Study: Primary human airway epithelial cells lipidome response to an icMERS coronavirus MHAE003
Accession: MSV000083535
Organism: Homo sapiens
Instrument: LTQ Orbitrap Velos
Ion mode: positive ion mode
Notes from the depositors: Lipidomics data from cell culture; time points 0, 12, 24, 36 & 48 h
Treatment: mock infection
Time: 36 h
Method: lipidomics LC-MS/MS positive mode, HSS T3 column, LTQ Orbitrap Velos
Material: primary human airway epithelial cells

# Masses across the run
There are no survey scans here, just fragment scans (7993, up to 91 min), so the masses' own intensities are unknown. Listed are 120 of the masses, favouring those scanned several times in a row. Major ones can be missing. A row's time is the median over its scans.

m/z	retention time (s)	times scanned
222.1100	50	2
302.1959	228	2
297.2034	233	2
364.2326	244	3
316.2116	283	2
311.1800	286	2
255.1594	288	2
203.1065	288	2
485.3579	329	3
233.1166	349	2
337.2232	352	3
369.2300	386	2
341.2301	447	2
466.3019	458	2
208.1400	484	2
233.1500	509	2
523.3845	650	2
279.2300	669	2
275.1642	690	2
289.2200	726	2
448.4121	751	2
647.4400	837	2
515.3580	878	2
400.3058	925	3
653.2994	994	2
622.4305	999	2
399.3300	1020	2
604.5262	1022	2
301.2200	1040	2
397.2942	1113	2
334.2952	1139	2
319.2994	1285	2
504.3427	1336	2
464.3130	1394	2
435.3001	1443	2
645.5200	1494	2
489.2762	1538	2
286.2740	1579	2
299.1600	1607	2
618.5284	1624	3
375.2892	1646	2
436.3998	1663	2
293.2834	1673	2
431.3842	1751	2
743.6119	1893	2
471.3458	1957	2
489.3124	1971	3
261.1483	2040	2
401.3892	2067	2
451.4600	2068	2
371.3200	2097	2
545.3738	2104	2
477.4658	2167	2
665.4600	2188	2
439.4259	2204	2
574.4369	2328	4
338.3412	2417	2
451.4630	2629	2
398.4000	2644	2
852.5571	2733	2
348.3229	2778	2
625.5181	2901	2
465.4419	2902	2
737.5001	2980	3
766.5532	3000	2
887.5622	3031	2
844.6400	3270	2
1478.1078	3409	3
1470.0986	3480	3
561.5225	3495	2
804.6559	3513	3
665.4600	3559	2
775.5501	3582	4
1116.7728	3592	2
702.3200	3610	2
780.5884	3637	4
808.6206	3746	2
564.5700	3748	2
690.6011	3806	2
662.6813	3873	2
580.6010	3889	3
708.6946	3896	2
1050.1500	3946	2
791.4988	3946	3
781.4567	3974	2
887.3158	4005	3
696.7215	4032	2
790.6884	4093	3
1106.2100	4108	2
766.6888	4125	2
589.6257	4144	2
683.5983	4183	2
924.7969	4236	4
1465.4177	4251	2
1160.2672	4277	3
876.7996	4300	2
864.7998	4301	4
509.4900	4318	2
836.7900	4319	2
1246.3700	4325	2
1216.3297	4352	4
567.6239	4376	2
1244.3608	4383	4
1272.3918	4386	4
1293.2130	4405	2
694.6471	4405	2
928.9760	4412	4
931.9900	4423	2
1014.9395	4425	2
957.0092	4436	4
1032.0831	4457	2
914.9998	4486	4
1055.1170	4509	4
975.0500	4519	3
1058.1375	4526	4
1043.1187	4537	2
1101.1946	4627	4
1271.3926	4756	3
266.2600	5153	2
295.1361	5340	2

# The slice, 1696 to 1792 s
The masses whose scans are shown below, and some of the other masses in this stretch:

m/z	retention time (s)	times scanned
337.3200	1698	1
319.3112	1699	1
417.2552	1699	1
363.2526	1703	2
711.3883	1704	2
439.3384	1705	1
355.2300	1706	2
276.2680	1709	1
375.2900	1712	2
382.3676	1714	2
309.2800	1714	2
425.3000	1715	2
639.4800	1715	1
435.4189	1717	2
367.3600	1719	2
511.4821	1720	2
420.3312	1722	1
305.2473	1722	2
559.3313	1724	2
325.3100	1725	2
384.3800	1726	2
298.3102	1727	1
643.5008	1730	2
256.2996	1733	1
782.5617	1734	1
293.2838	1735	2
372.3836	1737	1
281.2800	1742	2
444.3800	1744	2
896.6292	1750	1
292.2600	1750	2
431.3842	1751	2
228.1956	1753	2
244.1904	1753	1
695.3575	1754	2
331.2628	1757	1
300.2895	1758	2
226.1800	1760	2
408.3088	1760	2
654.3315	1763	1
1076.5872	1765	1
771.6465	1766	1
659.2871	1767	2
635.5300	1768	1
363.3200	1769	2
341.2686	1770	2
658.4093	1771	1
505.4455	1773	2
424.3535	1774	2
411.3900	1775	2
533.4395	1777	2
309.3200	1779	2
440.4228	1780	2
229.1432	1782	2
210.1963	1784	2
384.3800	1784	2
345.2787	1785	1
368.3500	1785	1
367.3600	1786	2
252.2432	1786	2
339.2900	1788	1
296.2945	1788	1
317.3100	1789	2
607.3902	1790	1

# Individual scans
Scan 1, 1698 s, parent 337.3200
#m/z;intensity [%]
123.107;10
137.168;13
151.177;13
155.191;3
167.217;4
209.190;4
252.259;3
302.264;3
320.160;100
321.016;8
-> The ion is C21H41N2O+. A better scan would help confirm this. Much of the strong signal is not assigned to this ion.

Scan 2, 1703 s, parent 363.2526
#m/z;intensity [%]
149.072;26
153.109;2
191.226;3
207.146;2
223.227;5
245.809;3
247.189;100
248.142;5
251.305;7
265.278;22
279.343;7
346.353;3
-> Likely formula C22H34O4 ([M+H]+, ion C22H35O4+). Class: Benzene and substituted derivatives. A better scan would help confirm this.

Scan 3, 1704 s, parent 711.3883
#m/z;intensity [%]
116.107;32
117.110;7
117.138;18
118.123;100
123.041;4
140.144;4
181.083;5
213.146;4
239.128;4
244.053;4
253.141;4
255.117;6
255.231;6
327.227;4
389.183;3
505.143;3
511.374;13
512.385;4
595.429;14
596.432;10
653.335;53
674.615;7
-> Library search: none. No confident formula. By mass alone: 118.123 C6H16NO+, 117.138 C6H17N2+.

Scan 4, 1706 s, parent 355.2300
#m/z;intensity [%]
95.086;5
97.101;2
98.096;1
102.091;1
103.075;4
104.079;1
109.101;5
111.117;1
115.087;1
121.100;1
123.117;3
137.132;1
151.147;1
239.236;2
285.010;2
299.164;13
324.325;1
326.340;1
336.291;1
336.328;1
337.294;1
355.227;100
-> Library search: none. No confident formula. By mass alone: 123.117 C9H15+, 111.117 C8H15+, 109.101 C8H13+, 97.101 C7H13+, 95.086 C7H11+.

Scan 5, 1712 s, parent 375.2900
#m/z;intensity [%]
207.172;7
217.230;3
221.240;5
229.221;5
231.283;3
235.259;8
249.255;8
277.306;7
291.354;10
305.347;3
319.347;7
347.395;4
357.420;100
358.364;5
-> Ion formula probably C24H39O3+. A better scan would help confirm this. Much of the strong signal is not assigned to this ion.

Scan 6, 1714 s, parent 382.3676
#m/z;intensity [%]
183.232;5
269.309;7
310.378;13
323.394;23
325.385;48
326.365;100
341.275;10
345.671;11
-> The ion is C24H48NO2+. A better scan would help confirm this.

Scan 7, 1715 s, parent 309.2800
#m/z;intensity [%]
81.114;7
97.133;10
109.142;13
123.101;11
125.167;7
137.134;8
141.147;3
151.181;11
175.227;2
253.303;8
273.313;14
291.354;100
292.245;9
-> The ion is C20H37O2+. A better scan would help confirm this. Much of the strong signal is not assigned to this ion.

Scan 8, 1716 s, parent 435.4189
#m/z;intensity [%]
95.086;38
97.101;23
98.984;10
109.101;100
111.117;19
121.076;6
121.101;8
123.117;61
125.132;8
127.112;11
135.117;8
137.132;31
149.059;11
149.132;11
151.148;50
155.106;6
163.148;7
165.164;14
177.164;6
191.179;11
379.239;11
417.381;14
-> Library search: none. Candidate ion formulas, none certain: C29H55O2+ 0.50. If C29H55O2+: fragment formulas: 151.148 C11H19+, 123.117 C9H15+, 109.101 C8H13+, 95.086 C7H11+.

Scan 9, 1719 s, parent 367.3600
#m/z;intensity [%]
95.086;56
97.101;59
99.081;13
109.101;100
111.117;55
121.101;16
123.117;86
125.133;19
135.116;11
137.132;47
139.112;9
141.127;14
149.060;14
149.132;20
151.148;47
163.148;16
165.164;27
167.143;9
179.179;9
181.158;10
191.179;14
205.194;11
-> Fragment formulas: 123.117 C9H15+, 109.101 C8H13+. Likely formula C24H46O2 ([M+H]+, ion C24H47O2+).

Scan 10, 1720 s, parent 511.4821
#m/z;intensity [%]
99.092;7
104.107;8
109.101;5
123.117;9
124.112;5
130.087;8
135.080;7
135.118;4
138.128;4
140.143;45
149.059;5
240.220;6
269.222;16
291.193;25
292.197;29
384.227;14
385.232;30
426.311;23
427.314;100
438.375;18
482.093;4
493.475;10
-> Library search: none. No confident formula. By mass alone: 140.143 C9H18N+, 124.112 C8H14N+, 123.117 C9H15+, 104.107 C5H14NO+, 99.092 C5H11N2+.

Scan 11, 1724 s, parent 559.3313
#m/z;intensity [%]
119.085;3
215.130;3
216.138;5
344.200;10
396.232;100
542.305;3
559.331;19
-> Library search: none. Candidate ion formulas, none certain: C26H47N4O9+ 0.27; C38H43N2O2+ 0.19.

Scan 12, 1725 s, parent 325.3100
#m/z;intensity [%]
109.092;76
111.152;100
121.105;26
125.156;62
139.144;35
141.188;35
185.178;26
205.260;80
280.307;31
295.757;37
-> The ion is C21H41O2+. A better scan would help confirm this. Much of the strong signal is not assigned to this ion.

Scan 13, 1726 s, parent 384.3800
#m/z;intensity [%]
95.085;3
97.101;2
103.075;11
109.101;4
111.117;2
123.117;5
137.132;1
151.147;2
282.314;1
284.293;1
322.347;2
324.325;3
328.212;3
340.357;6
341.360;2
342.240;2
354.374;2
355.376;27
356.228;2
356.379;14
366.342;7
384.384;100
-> Ion formula probably C24H50NO2+. A better scan would help confirm this.

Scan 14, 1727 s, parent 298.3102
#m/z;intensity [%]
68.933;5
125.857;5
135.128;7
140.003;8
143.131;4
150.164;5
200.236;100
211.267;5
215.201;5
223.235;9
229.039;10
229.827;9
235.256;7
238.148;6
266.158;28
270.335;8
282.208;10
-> Ion formula probably C19H40NO+.

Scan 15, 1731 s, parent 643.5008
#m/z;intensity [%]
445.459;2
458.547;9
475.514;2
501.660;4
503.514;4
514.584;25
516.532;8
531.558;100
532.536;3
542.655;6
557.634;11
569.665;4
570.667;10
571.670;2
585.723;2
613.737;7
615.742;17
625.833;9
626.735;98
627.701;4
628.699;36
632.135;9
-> Reads as inorganic or metal-containing ion. A better scan would help confirm this.

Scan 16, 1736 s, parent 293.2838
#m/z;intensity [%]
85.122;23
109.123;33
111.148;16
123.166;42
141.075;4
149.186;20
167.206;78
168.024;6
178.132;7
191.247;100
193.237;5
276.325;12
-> The ion is C20H37O+. A better scan would help confirm this. Much of the strong signal is not assigned to this ion.

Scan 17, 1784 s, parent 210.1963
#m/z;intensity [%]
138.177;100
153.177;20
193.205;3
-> The ion is C12H24N3+. A better scan would help confirm this. Much of the strong signal is not assigned to this ion.

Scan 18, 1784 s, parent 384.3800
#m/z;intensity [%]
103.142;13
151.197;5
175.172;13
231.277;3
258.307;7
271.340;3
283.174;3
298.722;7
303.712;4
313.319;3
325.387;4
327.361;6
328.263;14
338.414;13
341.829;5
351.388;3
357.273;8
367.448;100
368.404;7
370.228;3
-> Ion formula probably C24H50NO2+. A better scan would help confirm this. Much of the strong signal is not assigned to this ion.

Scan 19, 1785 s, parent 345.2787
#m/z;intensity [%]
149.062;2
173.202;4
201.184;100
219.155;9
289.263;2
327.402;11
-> The ion is C23H37O2+. A better scan would help confirm this.

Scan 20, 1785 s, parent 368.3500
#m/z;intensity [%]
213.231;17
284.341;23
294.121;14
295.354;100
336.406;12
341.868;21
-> Ion formula probably C23H46NO2+. A better scan would help confirm this. Much of the strong signal is not assigned to this ion.

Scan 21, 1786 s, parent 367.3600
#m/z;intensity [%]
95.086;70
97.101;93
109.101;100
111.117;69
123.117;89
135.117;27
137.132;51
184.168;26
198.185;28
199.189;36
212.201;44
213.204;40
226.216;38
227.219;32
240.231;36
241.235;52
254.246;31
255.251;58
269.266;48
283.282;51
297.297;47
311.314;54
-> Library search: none. No confident formula. By mass alone: 123.117 C9H15+, 111.117 C8H15+, 109.101 C8H13+, 97.101 C7H13+, 95.086 C7H11+.

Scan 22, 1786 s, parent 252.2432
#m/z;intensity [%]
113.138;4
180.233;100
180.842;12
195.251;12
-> The ion is C15H30N3+. A better scan would help confirm this. Much of the strong signal is not assigned to this ion.

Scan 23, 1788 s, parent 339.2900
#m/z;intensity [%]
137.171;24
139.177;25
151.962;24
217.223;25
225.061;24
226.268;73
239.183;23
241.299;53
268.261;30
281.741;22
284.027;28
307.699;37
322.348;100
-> The ion is C21H39O3+. A better scan would help confirm this. Much of the strong signal is not assigned to this ion.

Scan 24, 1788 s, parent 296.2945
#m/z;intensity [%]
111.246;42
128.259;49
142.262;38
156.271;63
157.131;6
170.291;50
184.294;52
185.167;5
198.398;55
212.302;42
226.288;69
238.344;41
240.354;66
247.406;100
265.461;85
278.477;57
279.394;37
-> The ion is C19H38NO+. A better scan would help confirm this.

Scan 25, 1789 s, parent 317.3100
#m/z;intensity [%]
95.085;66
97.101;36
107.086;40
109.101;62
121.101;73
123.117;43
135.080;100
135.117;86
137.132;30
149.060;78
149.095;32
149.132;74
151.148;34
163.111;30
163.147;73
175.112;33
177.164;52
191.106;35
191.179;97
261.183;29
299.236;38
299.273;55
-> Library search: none. No confident formula. By mass alone: 109.101 C8H13+, 107.086 C8H11+, 97.101 C7H13+, 95.085 C7H11+.

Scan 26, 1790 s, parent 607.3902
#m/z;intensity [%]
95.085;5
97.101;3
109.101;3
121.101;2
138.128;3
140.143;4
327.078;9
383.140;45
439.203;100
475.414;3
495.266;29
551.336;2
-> Likely formula C38H55O4P ([M+H]+, ion C38H56O4P+). Class: Organic phosphoric acids and derivatives.
Structure candidates for C38H55O4P [M+H]+, most likely first:
CC(C)(C)c1ccc(OP(=O)(Oc2ccc(C(C)(C)C)cc2C(C)(C)C)Oc2ccc(C(C)(C)C)cc2C(C)(C)C)cc1 (in silico) 16%
(2-tert-butylphenyl) bis(2,4-ditert-butylphenyl) phosphate, CC(C)(C)c1ccc(OP(=O)(Oc2ccccc2C(C)(C)C)Oc2ccc(C(C)(C)C)cc2C(C)(C)C)c(C(C)(C)C)c1 5%
other 79%

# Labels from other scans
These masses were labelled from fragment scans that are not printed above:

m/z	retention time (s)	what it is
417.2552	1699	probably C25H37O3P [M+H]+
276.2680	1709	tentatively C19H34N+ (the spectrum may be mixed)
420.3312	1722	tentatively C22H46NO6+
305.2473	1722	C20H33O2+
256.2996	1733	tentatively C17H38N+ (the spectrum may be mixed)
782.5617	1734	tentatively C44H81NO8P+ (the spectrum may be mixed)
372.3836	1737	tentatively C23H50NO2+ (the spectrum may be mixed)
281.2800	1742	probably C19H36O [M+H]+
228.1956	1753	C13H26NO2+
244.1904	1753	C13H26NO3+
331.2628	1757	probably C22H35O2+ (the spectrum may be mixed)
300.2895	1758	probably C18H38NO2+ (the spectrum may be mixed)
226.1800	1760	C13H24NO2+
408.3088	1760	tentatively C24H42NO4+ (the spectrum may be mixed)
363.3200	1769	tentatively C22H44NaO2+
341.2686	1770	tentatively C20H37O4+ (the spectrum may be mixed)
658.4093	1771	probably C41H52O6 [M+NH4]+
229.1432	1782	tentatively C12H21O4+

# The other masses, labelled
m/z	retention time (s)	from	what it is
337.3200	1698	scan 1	probably C21H41N2O+ (the spectrum may be mixed)
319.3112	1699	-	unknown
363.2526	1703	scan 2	probably C22H34O4 [M+H]+
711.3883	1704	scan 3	unknown
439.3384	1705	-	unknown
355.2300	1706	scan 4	unknown
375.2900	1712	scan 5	tentatively C24H39O3+ (the spectrum may be mixed)
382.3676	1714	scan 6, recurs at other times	probably C24H48NO2+ (perhaps background, or a peak's tail)
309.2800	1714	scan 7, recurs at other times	probably C20H37O2+ (the spectrum may be mixed) (perhaps background, or a peak's tail)
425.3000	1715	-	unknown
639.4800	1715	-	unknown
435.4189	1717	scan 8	unknown
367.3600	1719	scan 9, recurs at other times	probably C24H46O2 [M+H]+ (perhaps background, or a peak's tail)
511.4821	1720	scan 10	unknown
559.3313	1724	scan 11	unknown
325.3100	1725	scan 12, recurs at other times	probably C21H41O2+ (the spectrum may be mixed) (perhaps background, or a peak's tail)
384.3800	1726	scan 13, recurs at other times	tentatively C24H50NO2+ (perhaps background, or a peak's tail)
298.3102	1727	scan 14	tentatively C19H40NO+
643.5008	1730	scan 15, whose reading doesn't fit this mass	unknown
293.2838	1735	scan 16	probably C20H37O+ (the spectrum may be mixed)
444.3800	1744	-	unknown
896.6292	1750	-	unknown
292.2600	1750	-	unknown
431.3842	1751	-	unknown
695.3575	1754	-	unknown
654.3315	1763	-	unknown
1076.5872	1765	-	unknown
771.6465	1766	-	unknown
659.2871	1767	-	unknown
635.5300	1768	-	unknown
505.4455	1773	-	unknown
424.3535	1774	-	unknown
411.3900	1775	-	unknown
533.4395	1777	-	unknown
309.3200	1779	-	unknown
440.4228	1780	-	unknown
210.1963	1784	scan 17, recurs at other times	probably C12H24N3+ (the spectrum may be mixed) (perhaps background, or a peak's tail)
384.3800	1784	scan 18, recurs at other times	tentatively C24H50NO2+ (the spectrum may be mixed) (perhaps background, or a peak's tail)
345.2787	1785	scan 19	probably C23H37O2+
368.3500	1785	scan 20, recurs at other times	tentatively C23H46NO2+ (the spectrum may be mixed) (perhaps background, or a peak's tail)
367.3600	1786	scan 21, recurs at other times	unknown (perhaps background, or a peak's tail)
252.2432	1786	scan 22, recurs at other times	probably C15H30N3+ (the spectrum may be mixed) (perhaps background, or a peak's tail)
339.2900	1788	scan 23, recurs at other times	probably C21H39O3+ (the spectrum may be mixed) (perhaps background, or a peak's tail)
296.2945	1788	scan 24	probably C19H38NO+
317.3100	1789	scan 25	unknown
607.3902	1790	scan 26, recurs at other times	probably C38H55O4P [M+H]+ (perhaps background, or a peak's tail)